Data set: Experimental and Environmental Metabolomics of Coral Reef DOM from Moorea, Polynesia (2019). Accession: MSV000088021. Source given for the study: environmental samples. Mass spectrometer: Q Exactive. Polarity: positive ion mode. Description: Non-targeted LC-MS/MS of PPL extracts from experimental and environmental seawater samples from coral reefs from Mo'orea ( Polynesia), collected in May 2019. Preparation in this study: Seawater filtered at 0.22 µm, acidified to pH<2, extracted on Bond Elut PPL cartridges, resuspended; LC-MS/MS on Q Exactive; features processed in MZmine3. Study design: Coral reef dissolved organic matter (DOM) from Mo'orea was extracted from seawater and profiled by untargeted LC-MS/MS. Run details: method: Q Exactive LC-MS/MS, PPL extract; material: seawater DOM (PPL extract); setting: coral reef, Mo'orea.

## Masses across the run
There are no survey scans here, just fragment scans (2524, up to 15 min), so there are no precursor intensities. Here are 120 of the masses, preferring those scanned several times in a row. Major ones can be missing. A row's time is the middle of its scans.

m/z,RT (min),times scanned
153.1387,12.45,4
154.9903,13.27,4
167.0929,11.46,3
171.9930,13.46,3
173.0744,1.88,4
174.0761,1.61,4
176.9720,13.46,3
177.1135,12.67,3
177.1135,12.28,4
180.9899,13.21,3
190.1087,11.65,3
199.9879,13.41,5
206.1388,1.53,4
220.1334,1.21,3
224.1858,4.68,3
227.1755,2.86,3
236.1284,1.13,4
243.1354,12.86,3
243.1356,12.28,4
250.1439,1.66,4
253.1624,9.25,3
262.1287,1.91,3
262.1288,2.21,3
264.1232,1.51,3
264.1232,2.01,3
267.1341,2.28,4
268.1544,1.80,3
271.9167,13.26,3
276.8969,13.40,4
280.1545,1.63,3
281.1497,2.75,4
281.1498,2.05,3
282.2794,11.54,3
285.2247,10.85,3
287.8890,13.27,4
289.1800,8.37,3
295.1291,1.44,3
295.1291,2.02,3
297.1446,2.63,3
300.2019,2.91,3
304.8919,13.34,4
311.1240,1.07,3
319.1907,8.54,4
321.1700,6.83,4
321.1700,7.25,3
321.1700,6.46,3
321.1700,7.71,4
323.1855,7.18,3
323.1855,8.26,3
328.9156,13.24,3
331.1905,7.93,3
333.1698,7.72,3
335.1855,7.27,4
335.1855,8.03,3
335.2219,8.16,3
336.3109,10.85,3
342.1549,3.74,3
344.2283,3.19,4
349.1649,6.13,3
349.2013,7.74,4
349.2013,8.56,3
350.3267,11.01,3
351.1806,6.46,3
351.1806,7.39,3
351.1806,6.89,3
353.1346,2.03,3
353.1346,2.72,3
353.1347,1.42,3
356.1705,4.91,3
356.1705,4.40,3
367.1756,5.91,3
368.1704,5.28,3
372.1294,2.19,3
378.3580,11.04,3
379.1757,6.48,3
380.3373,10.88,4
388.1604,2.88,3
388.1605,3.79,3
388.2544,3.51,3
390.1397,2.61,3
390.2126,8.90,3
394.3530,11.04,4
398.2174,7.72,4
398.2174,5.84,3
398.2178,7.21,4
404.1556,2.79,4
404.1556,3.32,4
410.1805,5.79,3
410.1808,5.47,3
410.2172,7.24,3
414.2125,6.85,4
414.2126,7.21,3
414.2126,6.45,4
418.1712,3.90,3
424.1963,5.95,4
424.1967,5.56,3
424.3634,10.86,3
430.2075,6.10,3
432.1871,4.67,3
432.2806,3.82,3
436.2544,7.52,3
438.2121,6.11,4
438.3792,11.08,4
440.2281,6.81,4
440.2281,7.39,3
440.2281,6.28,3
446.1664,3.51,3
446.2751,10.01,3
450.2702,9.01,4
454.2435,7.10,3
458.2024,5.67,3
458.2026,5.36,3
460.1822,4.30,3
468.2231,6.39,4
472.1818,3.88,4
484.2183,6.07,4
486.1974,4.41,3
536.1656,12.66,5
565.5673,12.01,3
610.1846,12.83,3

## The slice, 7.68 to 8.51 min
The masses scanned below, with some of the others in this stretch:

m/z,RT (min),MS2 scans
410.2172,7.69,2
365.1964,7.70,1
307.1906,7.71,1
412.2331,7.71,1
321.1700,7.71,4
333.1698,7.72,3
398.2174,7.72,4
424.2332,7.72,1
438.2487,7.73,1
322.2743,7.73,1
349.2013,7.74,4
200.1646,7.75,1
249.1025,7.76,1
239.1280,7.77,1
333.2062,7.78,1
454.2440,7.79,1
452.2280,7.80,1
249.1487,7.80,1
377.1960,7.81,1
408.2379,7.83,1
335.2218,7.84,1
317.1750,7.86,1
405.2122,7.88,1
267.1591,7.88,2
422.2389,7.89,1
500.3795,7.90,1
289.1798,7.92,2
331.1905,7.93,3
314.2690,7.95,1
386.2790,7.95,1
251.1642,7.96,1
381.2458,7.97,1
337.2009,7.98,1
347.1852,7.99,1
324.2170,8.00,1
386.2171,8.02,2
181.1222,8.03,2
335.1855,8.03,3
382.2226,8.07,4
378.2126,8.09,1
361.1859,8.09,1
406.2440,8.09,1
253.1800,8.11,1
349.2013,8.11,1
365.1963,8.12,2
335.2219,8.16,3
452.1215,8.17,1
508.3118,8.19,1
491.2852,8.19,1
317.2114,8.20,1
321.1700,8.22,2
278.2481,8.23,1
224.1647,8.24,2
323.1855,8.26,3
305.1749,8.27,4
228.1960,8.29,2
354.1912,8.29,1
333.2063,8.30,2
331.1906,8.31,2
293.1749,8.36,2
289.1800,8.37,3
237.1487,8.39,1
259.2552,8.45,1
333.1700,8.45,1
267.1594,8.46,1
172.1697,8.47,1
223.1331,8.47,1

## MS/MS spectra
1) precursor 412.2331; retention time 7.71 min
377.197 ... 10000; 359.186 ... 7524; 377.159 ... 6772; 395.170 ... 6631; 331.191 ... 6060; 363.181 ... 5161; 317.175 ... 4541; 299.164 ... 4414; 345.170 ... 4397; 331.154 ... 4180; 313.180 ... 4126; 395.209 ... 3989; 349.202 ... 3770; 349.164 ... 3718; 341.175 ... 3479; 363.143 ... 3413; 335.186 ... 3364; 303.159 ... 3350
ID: Ion C21H34NO7+, likely [M+NH4]+ of C21H30O7; structure open.
Assigned peaks:
  377.197 = C21H29O6+ (loss of H2O + NH3)
  363.181 = C20H27O6+
  359.186 = C21H27O5+ (loss of 2 H2O + NH3)
  349.202 = C20H29O5+ (loss of CH5NO2)
  349.164 = C19H25O6+
  345.170 = C20H25O5+
  341.175 = C21H25O4+
  335.186 = C19H27O5+ (loss of C2H7NO2)
  331.191 = C20H27O4+
  331.154 = C19H23O5+
  317.175 = C19H25O4+
  313.180 = C20H25O3+
  303.159 = C18H23O4+
  299.164 = C19H23O3+

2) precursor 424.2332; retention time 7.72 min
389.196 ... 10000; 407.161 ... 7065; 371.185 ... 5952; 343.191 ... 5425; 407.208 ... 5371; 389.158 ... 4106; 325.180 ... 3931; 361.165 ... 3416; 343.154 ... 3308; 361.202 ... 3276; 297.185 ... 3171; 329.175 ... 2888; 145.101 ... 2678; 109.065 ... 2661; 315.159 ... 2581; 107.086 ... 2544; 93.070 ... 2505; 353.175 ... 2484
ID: Ion C22H34NO7+, likely [M+NH4]+ of C22H30O7; structure open.
Assigned peaks:
  407.208 = C22H31O7+ (loss of NH3)
  389.196 = C22H29O6+ (loss of H2O + NH3)
  371.185 = C22H27O5+ (loss of 2 H2O + NH3)
  361.202 = C21H29O5+ (loss of CH5NO2)
  361.165 = C20H25O6+
  353.175 = C22H25O4+
  343.191 = C21H27O4+
  343.154 = C20H23O5+
  329.175 = C20H25O4+
  325.180 = C21H25O3+
  315.159 = C19H23O4+
  297.185 = C20H25O2+
  145.101 = C11H13+
  109.065 = C7H9O+
  107.086 = C8H11+
  93.070 = C7H9+

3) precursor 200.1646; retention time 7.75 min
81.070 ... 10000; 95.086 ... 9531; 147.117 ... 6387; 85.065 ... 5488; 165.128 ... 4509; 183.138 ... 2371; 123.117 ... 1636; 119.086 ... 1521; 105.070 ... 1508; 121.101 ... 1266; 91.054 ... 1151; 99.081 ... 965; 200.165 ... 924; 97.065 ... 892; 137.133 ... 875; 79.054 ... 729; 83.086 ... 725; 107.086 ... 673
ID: The ion is C11H22NO2+.
Assigned peaks:
  200.165 = C11H22NO2+ (precursor)
  183.138 = C11H19O2+ (loss of NH3)
  165.128 = C11H17O+ (loss of H2O + NH3)
  147.117 = C11H15+ (loss of 2 H2O + NH3)
  137.133 = C10H17+ (loss of CH5NO2)
  123.117 = C9H15+ (loss of C2H7NO2)
  121.101 = C9H13+
  119.086 = C9H11+
  107.086 = C8H11+
  105.070 = C8H9+
  99.081 = C6H11O+
  97.065 = C6H9O+
  95.086 = C7H11+
  91.054 = C7H7+
  85.065 = C5H9O+
  83.086 = C6H11+
  81.070 = C6H9+
  79.054 = C6H7+

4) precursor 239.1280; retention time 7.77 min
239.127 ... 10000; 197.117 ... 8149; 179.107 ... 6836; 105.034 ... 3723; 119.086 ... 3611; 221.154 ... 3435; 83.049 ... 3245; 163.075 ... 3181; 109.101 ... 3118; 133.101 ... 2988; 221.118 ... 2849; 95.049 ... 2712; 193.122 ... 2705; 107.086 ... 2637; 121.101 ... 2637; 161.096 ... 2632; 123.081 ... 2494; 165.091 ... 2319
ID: Ion C13H19O4+, likely [M+H]+ of C13H18O4; structure open.
Assigned peaks:
  239.127 = C13H19O4+ (precursor)
  221.118 = C13H17O3+ (loss of H2O)
  197.117 = C11H17O3+ (loss of C2H2O)
  193.122 = C12H17O2+ (loss of CH2O2)
  179.107 = C11H15O2+ (loss of C2H4O2)
  165.091 = C10H13O2+ (loss of C3H6O2)
  163.075 = C10H11O2+ (loss of C3H8O2)
  161.096 = C11H13O+ (loss of C2H6O3)
  133.101 = C10H13+
  123.081 = C8H11O+
  121.101 = C9H13+
  119.086 = C9H11+
  109.101 = C8H13+
  107.086 = C8H11+
  105.034 = C7H5O+
  95.049 = C6H7O+
  83.049 = C5H7O+

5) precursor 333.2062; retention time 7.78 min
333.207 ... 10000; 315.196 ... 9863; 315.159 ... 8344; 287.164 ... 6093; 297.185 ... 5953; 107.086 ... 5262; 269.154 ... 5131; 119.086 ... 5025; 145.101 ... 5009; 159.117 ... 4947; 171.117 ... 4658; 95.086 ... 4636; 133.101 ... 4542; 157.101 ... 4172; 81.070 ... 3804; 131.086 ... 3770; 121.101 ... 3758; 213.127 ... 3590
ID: The ion is C20H29O4+.
Assigned peaks:
  333.207 = C20H29O4+ (precursor)
  315.196 = C20H27O3+ (loss of H2O)
  297.185 = C20H25O2+ (loss of 2 H2O)
  287.164 = C18H23O3+ (loss of C2H6O)
  269.154 = C18H21O2+
  213.127 = C15H17O+
  171.117 = C13H15+
  159.117 = C12H15+
  157.101 = C12H13+
  145.101 = C11H13+
  133.101 = C10H13+
  131.086 = C10H11+
  121.101 = C9H13+
  119.086 = C9H11+
  107.086 = C8H11+
  95.086 = C7H11+
  81.070 = C6H9+

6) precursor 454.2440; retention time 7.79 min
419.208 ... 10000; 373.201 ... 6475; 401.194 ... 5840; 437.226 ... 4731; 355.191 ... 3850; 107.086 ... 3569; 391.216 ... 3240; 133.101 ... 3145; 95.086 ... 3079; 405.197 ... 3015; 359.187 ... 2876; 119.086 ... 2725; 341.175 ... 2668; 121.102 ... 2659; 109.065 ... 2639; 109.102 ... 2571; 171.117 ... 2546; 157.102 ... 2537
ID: Ion C23H36NO8+, likely [M+NH4]+ of C23H32O8; structure open.
Assigned peaks:
  419.208 = C23H31O7+ (loss of H2O + NH3)
  373.201 = C22H29O5+
  359.187 = C21H27O5+
  355.191 = C22H27O4+
  341.175 = C21H25O4+
  171.117 = C13H15+
  157.102 = C12H13+
  133.101 = C10H13+
  121.102 = C9H13+
  119.086 = C9H11+
  109.102 = C8H13+
  109.065 = C7H9O+
  107.086 = C8H11+
  95.086 = C7H11+

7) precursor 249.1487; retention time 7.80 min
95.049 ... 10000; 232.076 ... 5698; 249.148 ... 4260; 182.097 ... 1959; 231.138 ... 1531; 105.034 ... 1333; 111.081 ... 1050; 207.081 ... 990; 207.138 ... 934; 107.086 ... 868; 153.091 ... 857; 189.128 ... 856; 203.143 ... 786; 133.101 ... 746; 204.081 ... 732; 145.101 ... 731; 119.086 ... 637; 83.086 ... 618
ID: The ion is C15H21O3+.
Assigned peaks:
  249.148 = C15H21O3+ (precursor)
  231.138 = C15H19O2+ (loss of H2O)
  207.138 = C13H19O2+ (loss of C2H2O)
  203.143 = C14H19O+ (loss of CH2O2)
  189.128 = C13H17O+ (loss of C2H4O2)
  153.091 = C9H13O2+ (loss of C6H8O)
  145.101 = C11H13+
  133.101 = C10H13+
  119.086 = C9H11+
  111.081 = C7H11O+
  107.086 = C8H11+
  105.034 = C7H5O+
  95.049 = C6H7O+
  83.086 = C6H11+

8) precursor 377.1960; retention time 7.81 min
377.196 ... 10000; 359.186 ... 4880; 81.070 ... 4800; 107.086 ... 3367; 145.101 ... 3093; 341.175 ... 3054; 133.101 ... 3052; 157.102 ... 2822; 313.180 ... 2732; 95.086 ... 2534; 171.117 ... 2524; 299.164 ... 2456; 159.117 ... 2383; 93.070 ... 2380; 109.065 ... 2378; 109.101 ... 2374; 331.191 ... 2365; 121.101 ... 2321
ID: The ion is C21H29O6+.
Assigned peaks:
  377.196 = C21H29O6+ (precursor)
  359.186 = C21H27O5+ (loss of H2O)
  341.175 = C21H25O4+ (loss of 2 H2O)
  331.191 = C20H27O4+ (loss of CH2O2)
  313.180 = C20H25O3+ (loss of CH2O2 + H2O)
  299.164 = C19H23O3+ (loss of C2H6O3)
  171.117 = C13H15+
  159.117 = C12H15+
  157.102 = C12H13+
  145.101 = C11H13+
  133.101 = C10H13+
  121.101 = C9H13+
  109.101 = C8H13+
  109.065 = C7H9O+
  107.086 = C8H11+
  95.086 = C7H11+
  93.070 = C7H9+
  81.070 = C6H9+

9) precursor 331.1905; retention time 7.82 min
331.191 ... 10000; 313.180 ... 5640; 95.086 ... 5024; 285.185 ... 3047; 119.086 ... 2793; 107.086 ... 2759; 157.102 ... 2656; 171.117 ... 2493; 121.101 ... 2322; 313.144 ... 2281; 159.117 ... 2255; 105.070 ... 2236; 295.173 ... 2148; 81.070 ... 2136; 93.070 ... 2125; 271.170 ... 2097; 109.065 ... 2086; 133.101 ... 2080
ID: The ion is C20H27O4+.
Assigned peaks:
  331.191 = C20H27O4+ (precursor)
  313.180 = C20H25O3+ (loss of H2O)
  285.185 = C19H25O2+ (loss of CH2O2)
  271.170 = C18H23O2+ (loss of C2H4O2)
  171.117 = C13H15+
  159.117 = C12H15+
  157.102 = C12H13+
  133.101 = C10H13+
  121.101 = C9H13+
  119.086 = C9H11+
  109.065 = C7H9O+
  107.086 = C8H11+
  105.070 = C8H9+
  95.086 = C7H11+
  93.070 = C7H9+
  81.070 = C6H9+

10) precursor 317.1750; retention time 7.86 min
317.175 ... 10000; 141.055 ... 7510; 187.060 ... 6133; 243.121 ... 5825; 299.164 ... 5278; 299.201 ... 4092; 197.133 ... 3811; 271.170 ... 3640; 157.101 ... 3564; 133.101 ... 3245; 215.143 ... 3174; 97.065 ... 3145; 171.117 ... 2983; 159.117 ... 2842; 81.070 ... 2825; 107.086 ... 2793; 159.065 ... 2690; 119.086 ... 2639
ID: The ion is C19H25O4+.
Assigned peaks:
  317.175 = C19H25O4+ (precursor)
  299.164 = C19H23O3+ (loss of H2O)
  271.170 = C18H23O2+ (loss of CH2O2)
  215.143 = C15H19O+
  197.133 = C15H17+
  171.117 = C13H15+
  159.117 = C12H15+
  159.065 = C7H11O4+
  157.101 = C12H13+
  141.055 = C7H9O3+
  133.101 = C10H13+
  119.086 = C9H11+
  107.086 = C8H11+
  97.065 = C6H9O+
  81.070 = C6H9+

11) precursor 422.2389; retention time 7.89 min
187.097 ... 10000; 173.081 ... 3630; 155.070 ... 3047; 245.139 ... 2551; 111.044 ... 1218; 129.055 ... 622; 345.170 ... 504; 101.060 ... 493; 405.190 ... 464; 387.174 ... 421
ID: Ion C19H36NO9+, likely [M+NH4]+ of C19H32O9; structure open. Class: Carboxylic acids and derivatives.
Assigned peaks:
  245.139 = C12H21O5+
  187.097 = C9H15O4+
  173.081 = C8H13O4+
  155.070 = C8H11O3+
  129.055 = C6H9O3+
  111.044 = C6H7O2+
  101.060 = C5H9O2+

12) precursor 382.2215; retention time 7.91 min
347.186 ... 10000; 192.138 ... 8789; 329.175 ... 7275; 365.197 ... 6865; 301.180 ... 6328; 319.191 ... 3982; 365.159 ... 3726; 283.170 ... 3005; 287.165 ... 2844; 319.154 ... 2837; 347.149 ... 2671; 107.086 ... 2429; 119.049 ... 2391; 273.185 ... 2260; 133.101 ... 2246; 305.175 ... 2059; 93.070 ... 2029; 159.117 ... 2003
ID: The ion is C20H32NO6+.
Assigned peaks:
  365.197 = C20H29O6+ (loss of NH3)
  347.186 = C20H27O5+ (loss of H2O + NH3)
  329.175 = C20H25O4+ (loss of 2 H2O + NH3)
  319.191 = C19H27O4+ (loss of CH5NO2)
  319.154 = C18H23O5+
  305.175 = C18H25O4+ (loss of C2H7NO2)
  301.180 = C19H25O3+
  287.165 = C18H23O3+
  283.170 = C19H23O2+
  273.185 = C18H25O2+
  192.138 = C12H18NO+
  159.117 = C12H15+
  133.101 = C10H13+
  119.049 = C8H7O+
  107.086 = C8H11+
  93.070 = C7H9+

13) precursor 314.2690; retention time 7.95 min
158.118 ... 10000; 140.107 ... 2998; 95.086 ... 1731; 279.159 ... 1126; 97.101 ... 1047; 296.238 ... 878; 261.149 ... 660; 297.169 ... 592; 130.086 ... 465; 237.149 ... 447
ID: The ion is C18H36NO3+.
Assigned peaks:
  158.118 = C8H16NO2+
  140.107 = C8H14NO+
  130.086 = C6H12NO2+
  97.101 = C7H13+
  95.086 = C7H11+

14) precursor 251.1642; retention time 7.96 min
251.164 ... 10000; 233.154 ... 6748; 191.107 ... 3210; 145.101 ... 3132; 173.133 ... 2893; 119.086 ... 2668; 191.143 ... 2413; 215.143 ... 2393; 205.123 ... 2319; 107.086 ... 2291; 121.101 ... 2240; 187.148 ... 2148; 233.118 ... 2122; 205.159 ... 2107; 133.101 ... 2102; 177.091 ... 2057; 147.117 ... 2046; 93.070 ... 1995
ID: Ion C15H23O3+, likely [M+H]+ of C15H22O3; structure open.
Assigned peaks:
  251.164 = C15H23O3+ (precursor)
  233.154 = C15H21O2+ (loss of H2O)
  215.143 = C15H19O+ (loss of 2 H2O)
  205.159 = C14H21O+ (loss of CH2O2)
  205.123 = C13H17O2+ (loss of C2H6O)
  191.143 = C13H19O+ (loss of C2H4O2)
  191.107 = C12H15O2+ (loss of C3H8O)
  187.148 = C14H19+ (loss of CH2O2 + H2O)
  177.091 = C11H13O2+ (loss of C4H10O)
  173.133 = C13H17+ (loss of C2H6O3)
  147.117 = C11H15+
  145.101 = C11H13+
  133.101 = C10H13+
  121.101 = C9H13+
  119.086 = C9H11+
  107.086 = C8H11+
  93.070 = C7H9+

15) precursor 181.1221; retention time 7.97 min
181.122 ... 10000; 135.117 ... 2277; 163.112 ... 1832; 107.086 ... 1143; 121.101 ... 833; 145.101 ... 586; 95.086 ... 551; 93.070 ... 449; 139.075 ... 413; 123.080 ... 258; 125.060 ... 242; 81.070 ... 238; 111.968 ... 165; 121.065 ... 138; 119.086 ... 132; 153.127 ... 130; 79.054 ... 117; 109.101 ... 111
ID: Level 2: Dihydroactinidiolide | C11H16O2 | [M+H]+ | CC1(C)CCCC2(C)OC(=O)C=C12. Belongs to Benzofurans.
Assigned peaks:
  181.122 = C11H17O2+ (precursor)
  163.112 = C11H15O+ (loss of H2O)
  153.127 = C10H17O+ (loss of CO)
  145.101 = C11H13+ (loss of 2 H2O)
  139.075 = C8H11O2+ (loss of C3H6)
  135.117 = C10H15+ (loss of CH2O2)
  125.060 = C7H9O2+ (loss of C4H8)
  123.080 = C8H11O+ (loss of C3H6O)
  121.101 = C9H13+ (loss of C2H4O2)
  121.065 = C8H9O+ (loss of C3H8O)
  119.086 = C9H11+ (loss of C2H6O2)
  109.101 = C8H13+ (loss of C3H4O2)
  107.086 = C8H11+ (loss of C3H6O2)
  95.086 = C7H11+ (loss of C4H6O2)
  93.070 = C7H9+ (loss of C4H8O2)
  81.070 = C6H9+
  79.054 = C6H7+

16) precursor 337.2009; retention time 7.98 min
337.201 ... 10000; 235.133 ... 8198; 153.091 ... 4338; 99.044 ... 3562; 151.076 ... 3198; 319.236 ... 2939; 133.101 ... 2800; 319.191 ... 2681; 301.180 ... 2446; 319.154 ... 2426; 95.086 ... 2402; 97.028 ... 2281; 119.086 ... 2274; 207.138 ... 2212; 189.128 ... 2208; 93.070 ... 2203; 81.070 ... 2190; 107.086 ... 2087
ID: The ion is C19H29O5+.
Assigned peaks:
  337.201 = C19H29O5+ (precursor)
  319.191 = C19H27O4+ (loss of H2O)
  301.180 = C19H25O3+ (loss of 2 H2O)
  235.133 = C14H19O3+
  207.138 = C13H19O2+
  189.128 = C13H17O+
  153.091 = C9H13O2+
  151.076 = C9H11O2+
  133.101 = C10H13+
  119.086 = C9H11+
  107.086 = C8H11+
  99.044 = C5H7O2+
  97.028 = C5H5O2+
  95.086 = C7H11+
  93.070 = C7H9+
  81.070 = C6H9+

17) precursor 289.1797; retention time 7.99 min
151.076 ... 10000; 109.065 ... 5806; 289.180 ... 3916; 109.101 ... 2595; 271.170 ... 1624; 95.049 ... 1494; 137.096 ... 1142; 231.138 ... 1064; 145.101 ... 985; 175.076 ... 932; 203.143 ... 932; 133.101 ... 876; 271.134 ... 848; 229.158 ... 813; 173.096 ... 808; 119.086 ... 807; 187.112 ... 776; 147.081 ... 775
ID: The ion is C18H25O3+.
Assigned peaks:
  289.180 = C18H25O3+ (precursor)
  271.170 = C18H23O2+ (loss of H2O)
  231.138 = C15H19O2+ (loss of C3H6O)
  229.158 = C16H21O+ (loss of C2H4O2)
  203.143 = C14H19O+ (loss of C4H6O2)
  187.112 = C13H15O+
  175.076 = C11H11O2+
  173.096 = C12H13O+
  151.076 = C9H11O2+
  147.081 = C10H11O+
  145.101 = C11H13+
  137.096 = C9H13O+
  133.101 = C10H13+
  119.086 = C9H11+
  109.101 = C8H13+
  109.065 = C7H9O+
  95.049 = C6H7O+

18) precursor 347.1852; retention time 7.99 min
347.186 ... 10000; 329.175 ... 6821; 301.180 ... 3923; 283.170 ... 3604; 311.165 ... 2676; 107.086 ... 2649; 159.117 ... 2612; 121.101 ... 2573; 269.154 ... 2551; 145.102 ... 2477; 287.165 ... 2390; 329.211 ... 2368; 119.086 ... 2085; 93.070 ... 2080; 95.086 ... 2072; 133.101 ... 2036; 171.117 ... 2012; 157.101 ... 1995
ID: The ion is C20H27O5+.
Assigned peaks:
  347.186 = C20H27O5+ (precursor)
  329.175 = C20H25O4+ (loss of H2O)
  311.165 = C20H23O3+ (loss of 2 H2O)
  301.180 = C19H25O3+ (loss of CH2O2)
  287.165 = C18H23O3+ (loss of C2H4O2)
  283.170 = C19H23O2+ (loss of CH2O2 + H2O)
  269.154 = C18H21O2+ (loss of C2H6O3)
  171.117 = C13H15+
  159.117 = C12H15+
  157.101 = C12H13+
  145.102 = C11H13+
  133.101 = C10H13+
  121.101 = C9H13+
  119.086 = C9H11+
  107.086 = C8H11+
  95.086 = C7H11+
  93.070 = C7H9+

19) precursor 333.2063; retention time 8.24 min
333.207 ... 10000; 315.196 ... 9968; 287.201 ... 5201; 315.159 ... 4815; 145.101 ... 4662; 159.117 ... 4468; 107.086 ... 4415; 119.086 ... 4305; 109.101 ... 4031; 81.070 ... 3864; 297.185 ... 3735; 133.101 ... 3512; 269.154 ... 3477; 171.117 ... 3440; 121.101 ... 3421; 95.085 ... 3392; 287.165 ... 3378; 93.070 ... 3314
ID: The ion is C20H29O4+.
Assigned peaks:
  333.207 = C20H29O4+ (precursor)
  315.196 = C20H27O3+ (loss of H2O)
  297.185 = C20H25O2+ (loss of 2 H2O)
  287.201 = C19H27O2+ (loss of CH2O2)
  287.165 = C18H23O3+ (loss of C2H6O)
  269.154 = C18H21O2+
  171.117 = C13H15+
  159.117 = C12H15+
  145.101 = C11H13+
  133.101 = C10H13+
  121.101 = C9H13+
  119.086 = C9H11+
  109.101 = C8H13+
  107.086 = C8H11+
  95.085 = C7H11+
  93.070 = C7H9+
  81.070 = C6H9+

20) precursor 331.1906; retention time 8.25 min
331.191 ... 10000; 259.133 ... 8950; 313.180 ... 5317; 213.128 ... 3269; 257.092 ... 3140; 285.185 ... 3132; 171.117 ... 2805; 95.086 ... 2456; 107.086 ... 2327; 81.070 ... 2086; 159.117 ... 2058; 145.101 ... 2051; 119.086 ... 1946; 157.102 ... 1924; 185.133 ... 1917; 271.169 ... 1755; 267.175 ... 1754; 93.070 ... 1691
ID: The ion is C20H27O4+.
Assigned peaks:
  331.191 = C20H27O4+ (precursor)
  313.180 = C20H25O3+ (loss of H2O)
  285.185 = C19H25O2+ (loss of CH2O2)
  271.169 = C18H23O2+ (loss of C2H4O2)
  267.175 = C19H23O+ (loss of CH2O2 + H2O)
  259.133 = C16H19O3+ (loss of C4H8O)
  213.128 = C15H17O+
  185.133 = C14H17+
  171.117 = C13H15+
  159.117 = C12H15+
  157.102 = C12H13+
  145.101 = C11H13+
  119.086 = C9H11+
  107.086 = C8H11+
  95.086 = C7H11+
  93.070 = C7H9+
  81.070 = C6H9+

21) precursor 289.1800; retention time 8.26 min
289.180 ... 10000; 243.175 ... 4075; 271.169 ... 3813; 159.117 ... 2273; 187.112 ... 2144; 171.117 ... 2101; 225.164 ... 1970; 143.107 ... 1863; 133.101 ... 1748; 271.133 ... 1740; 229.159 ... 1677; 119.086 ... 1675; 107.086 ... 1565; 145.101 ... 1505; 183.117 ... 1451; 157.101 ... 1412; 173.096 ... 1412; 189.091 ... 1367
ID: The ion is C18H25O3+.
Assigned peaks:
  289.180 = C18H25O3+ (precursor)
  271.169 = C18H23O2+ (loss of H2O)
  243.175 = C17H23O+ (loss of CH2O2)
  229.159 = C16H21O+ (loss of C2H4O2)
  225.164 = C17H21+ (loss of CH2O2 + H2O)
  189.091 = C12H13O2+
  187.112 = C13H15O+
  183.117 = C14H15+
  173.096 = C12H13O+
  171.117 = C13H15+
  159.117 = C12H15+
  157.101 = C12H13+
  145.101 = C11H13+
  143.107 = C8H15O2+
  133.101 = C10H13+
  119.086 = C9H11+
  107.086 = C8H11+

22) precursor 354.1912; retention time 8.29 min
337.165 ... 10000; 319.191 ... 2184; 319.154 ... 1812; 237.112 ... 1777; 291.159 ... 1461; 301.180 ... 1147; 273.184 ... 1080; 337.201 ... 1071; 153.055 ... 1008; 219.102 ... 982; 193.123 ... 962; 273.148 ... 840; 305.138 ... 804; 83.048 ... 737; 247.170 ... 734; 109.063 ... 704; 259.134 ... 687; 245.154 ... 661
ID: Ion C18H28NO6+, likely [M+NH4]+ of C18H24O6; structure open.
Assigned peaks:
  337.165 = C18H25O6+ (loss of NH3)
  319.154 = C18H23O5+ (loss of H2O + NH3)
  305.138 = C17H21O5+
  291.159 = C17H23O4+ (loss of CH5NO2)
  247.170 = C16H23O2+
  245.154 = C16H21O2+
  237.112 = C13H17O4+
  219.102 = C13H15O3+
  193.123 = C12H17O2+
  153.055 = C8H9O3+

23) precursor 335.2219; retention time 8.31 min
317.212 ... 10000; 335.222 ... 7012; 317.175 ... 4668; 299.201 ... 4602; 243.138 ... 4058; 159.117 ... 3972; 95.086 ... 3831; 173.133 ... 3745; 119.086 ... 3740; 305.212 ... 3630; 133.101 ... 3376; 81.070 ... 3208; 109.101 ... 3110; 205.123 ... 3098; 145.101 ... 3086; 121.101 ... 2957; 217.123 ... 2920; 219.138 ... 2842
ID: The ion is C20H31O4+.
Assigned peaks:
  335.222 = C20H31O4+ (precursor)
  317.212 = C20H29O3+ (loss of H2O)
  305.212 = C19H29O3+ (loss of CH2O)
  299.201 = C20H27O2+ (loss of 2 H2O)
  219.138 = C14H19O2+
  217.123 = C14H17O2+
  205.123 = C13H17O2+
  173.133 = C13H17+
  159.117 = C12H15+
  145.101 = C11H13+
  133.101 = C10H13+
  121.101 = C9H13+
  119.086 = C9H11+
  109.101 = C8H13+
  95.086 = C7H11+
  81.070 = C6H9+

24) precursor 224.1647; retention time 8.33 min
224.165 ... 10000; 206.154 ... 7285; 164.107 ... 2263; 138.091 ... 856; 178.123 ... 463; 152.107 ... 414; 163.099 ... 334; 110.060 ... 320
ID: Ion C13H22NO2+, likely [M+H]+ of C13H21NO2; structure open.
Assigned peaks:
  224.165 = C13H22NO2+ (precursor)
  206.154 = C13H20NO+ (loss of H2O)
  178.123 = C11H16NO+ (loss of C2H6O)
  164.107 = C10H14NO+ (loss of C3H8O)
  152.107 = C9H14NO+ (loss of C4H8O)
  138.091 = C8H12NO+ (loss of C5H10O)
  110.060 = C6H8NO+

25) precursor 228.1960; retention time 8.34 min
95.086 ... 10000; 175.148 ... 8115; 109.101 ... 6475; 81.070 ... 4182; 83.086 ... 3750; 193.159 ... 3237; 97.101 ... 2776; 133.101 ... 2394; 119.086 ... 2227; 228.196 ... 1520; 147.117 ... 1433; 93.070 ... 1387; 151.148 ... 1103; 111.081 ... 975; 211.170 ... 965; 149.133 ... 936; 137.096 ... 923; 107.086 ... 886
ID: The ion is C13H26NO2+. Class: Fatty Acyls.
Assigned peaks:
  228.196 = C13H26NO2+ (precursor)
  211.170 = C13H23O2+ (loss of NH3)
  193.159 = C13H21O+ (loss of H2O + NH3)
  175.148 = C13H19+ (loss of 2 H2O + NH3)
  151.148 = C11H19+ (loss of C2H7NO2)
  149.133 = C11H17+
  147.117 = C11H15+
  133.101 = C10H13+
  119.086 = C9H11+
  111.081 = C7H11O+
  109.101 = C8H13+
  107.086 = C8H11+
  97.101 = C7H13+
  95.086 = C7H11+
  93.070 = C7H9+
  83.086 = C6H11+
  81.070 = C6H9+

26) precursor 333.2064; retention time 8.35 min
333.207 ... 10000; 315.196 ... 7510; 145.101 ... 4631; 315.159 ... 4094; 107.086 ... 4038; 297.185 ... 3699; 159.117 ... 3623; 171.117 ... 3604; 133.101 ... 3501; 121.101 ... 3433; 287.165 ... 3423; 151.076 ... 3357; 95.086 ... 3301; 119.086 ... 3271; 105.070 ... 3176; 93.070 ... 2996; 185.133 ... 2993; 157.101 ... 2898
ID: The ion is C20H29O4+.
Assigned peaks:
  333.207 = C20H29O4+ (precursor)
  315.196 = C20H27O3+ (loss of H2O)
  297.185 = C20H25O2+ (loss of 2 H2O)
  287.165 = C18H23O3+ (loss of C2H6O)
  185.133 = C14H17+
  171.117 = C13H15+
  159.117 = C12H15+
  157.101 = C12H13+
  151.076 = C9H11O2+
  145.101 = C11H13+
  133.101 = C10H13+
  121.101 = C9H13+
  119.086 = C9H11+
  107.086 = C8H11+
  105.070 = C8H9+
  95.086 = C7H11+
  93.070 = C7H9+

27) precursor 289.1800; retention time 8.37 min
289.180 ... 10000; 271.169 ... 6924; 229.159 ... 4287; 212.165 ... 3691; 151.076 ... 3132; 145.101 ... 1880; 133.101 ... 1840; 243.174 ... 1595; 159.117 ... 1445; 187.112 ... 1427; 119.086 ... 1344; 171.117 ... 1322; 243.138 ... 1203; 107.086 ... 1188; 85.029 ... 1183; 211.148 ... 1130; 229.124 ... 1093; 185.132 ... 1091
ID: The ion is C18H25O3+.
Assigned peaks:
  289.180 = C18H25O3+ (precursor)
  271.169 = C18H23O2+ (loss of H2O)
  243.174 = C17H23O+ (loss of CH2O2)
  243.138 = C16H19O2+ (loss of C2H6O)
  229.159 = C16H21O+ (loss of C2H4O2)
  229.124 = C15H17O2+ (loss of C3H8O)
  211.148 = C16H19+ (loss of C2H6O3)
  187.112 = C13H15O+
  185.132 = C14H17+
  171.117 = C13H15+
  159.117 = C12H15+
  151.076 = C9H11O2+
  145.101 = C11H13+
  133.101 = C10H13+
  119.086 = C9H11+
  107.086 = C8H11+
  85.029 = C4H5O2+

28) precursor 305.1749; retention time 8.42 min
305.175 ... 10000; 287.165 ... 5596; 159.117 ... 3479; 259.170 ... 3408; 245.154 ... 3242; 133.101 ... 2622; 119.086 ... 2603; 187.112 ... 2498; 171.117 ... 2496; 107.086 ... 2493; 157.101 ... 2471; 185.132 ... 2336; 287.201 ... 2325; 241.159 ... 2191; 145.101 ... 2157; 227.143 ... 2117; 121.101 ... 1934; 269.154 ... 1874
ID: The ion is C18H25O4+.
Assigned peaks:
  305.175 = C18H25O4+ (precursor)
  287.165 = C18H23O3+ (loss of H2O)
  269.154 = C18H21O2+ (loss of 2 H2O)
  259.170 = C17H23O2+ (loss of CH2O2)
  245.154 = C16H21O2+ (loss of C2H4O2)
  241.159 = C17H21O+ (loss of CH2O2 + H2O)
  227.143 = C16H19O+ (loss of C2H6O3)
  187.112 = C13H15O+
  185.132 = C14H17+
  171.117 = C13H15+
  159.117 = C12H15+
  157.101 = C12H13+
  145.101 = C11H13+
  133.101 = C10H13+
  121.101 = C9H13+
  119.086 = C9H11+
  107.086 = C8H11+

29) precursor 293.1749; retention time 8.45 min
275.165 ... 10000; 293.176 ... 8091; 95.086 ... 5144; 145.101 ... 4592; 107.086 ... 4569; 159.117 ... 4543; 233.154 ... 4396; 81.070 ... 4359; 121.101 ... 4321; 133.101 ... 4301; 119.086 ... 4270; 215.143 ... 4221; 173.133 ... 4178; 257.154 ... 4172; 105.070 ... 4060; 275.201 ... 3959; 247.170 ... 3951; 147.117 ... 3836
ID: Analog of parthenolide (C=C1C(=O)OC2C1CCC(C)=CCCC1(C)OC21); mass difference +44.0262, +C2H4O. That gives C17H24O4 ([M+H]+). The scaffold is a hypothesis.
Assigned peaks:
  293.176 = C17H25O4+ (precursor)
  275.165 = C17H23O3+ (loss of H2O)
  257.154 = C17H21O2+ (loss of 2 H2O)
  247.170 = C16H23O2+ (loss of CH2O2)
  233.154 = C15H21O2+ (loss of C2H4O2)
  215.143 = C15H19O+ (loss of C2H6O3)
  159.117 = C12H15+
  147.117 = C11H15+
  145.101 = C11H13+
  133.101 = C10H13+
  121.101 = C9H13+
  119.086 = C9H11+
  107.086 = C8H11+
  105.070 = C8H9+
  95.086 = C7H11+
  81.070 = C6H9+

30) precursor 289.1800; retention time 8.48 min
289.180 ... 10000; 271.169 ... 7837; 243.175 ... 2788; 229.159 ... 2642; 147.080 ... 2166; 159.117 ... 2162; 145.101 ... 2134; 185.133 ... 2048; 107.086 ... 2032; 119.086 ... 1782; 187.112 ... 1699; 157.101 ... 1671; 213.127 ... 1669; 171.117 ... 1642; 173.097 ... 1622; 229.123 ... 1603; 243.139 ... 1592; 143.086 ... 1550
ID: The ion is C18H25O3+.
Assigned peaks:
  289.180 = C18H25O3+ (precursor)
  271.169 = C18H23O2+ (loss of H2O)
  243.175 = C17H23O+ (loss of CH2O2)
  243.139 = C16H19O2+ (loss of C2H6O)
  229.159 = C16H21O+ (loss of C2H4O2)
  229.123 = C15H17O2+ (loss of C3H8O)
  213.127 = C15H17O+ (loss of C3H8O2)
  187.112 = C13H15O+
  185.133 = C14H17+
  173.097 = C12H13O+
  171.117 = C13H15+
  159.117 = C12H15+
  157.101 = C12H13+
  147.080 = C10H11O+
  145.101 = C11H13+
  143.086 = C11H11+
  119.086 = C9H11+
  107.086 = C8H11+

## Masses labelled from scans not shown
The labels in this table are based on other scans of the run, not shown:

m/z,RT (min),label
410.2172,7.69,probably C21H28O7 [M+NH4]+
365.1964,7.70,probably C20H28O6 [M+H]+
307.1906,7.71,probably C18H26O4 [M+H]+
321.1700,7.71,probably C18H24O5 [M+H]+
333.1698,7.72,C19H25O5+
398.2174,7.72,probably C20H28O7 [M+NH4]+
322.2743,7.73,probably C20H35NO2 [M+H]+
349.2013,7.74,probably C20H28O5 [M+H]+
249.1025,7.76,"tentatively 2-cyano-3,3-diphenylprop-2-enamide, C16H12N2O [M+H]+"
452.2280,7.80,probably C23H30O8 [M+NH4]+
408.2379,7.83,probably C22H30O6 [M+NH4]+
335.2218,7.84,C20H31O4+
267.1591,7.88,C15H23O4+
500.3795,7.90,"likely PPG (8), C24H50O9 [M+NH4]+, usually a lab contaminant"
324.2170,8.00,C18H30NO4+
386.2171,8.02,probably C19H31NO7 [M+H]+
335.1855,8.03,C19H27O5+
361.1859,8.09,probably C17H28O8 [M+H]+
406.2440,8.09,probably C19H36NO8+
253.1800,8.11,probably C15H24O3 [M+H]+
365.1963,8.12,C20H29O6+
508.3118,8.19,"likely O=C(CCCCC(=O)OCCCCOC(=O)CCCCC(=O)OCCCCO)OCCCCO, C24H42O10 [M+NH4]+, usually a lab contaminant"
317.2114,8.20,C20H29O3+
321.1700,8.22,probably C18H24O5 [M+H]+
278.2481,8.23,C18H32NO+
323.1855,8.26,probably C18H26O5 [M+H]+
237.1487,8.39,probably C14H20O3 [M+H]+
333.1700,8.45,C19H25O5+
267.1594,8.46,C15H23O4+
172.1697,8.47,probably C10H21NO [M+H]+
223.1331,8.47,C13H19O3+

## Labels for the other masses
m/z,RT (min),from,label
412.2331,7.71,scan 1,probably C21H30O7 [M+NH4]+
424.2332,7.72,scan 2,probably C22H30O7 [M+NH4]+
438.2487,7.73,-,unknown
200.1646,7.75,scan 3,C11H22NO2+
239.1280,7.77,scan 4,probably C13H18O4 [M+H]+
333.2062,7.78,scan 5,C20H29O4+
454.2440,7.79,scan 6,probably C23H32O8 [M+NH4]+
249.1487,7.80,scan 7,C15H21O3+
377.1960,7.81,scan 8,C21H29O6+
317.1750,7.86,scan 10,C19H25O4+
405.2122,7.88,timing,probably [M+H]+ of the molecule that gives 422.2389 (C19H32O9)
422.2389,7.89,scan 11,probably C19H32O9 [M+NH4]+
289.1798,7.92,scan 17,C18H25O3+
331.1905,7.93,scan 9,C20H27O4+
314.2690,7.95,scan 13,C18H36NO3+
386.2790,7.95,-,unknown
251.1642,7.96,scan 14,probably C15H22O3 [M+H]+
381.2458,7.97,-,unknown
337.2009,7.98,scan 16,C19H29O5+
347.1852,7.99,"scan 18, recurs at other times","C20H27O5+ (perhaps background, or a peak's tail)"
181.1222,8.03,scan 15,"putatively Dihydroactinidiolide, C11H16O2 [M+H]+"
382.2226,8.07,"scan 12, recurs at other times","C20H32NO6+ (perhaps background, or a peak's tail)"
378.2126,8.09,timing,probably [M+NH4]+ of the molecule that gives 361.1859 (C17H28O8)
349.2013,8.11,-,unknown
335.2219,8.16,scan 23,C20H31O4+
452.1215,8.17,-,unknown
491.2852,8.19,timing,"probably [M+H]+ of the molecule that gives 508.3118 (C24H42O10), usually a lab contaminant"
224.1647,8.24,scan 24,probably C13H21NO2 [M+H]+
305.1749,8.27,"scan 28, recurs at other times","C18H25O4+ (perhaps background, or a peak's tail)"
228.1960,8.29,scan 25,C13H26NO2+
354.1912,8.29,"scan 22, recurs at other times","probably C18H24O6 [M+NH4]+ (perhaps background, or a peak's tail)"
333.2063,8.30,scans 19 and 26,C20H29O4+
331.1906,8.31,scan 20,C20H27O4+
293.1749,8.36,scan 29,probably C17H24O4 [M+H]+
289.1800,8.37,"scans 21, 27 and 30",C18H25O3+
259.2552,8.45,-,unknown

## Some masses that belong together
- At 7.89 min, 2 masses probably come from one molecule, C19H32O9: 422.2389 [M+NH4]+ and 405.2122 [M+H]+.
- At 8.09 min, 2 masses probably come from one molecule, C17H28O8: 361.1859 [M+H]+ and 378.2126 [M+NH4]+.
- At 8.19 min, 2 masses probably come from one molecule, likely O=C(CCCCC(=O)OCCCCOC(=O)CCCCC(=O)OCCCCO)OCCCCO (C24H42O10), usually a lab contaminant: 508.3118 [M+NH4]+ and 491.2852 [M+H]+.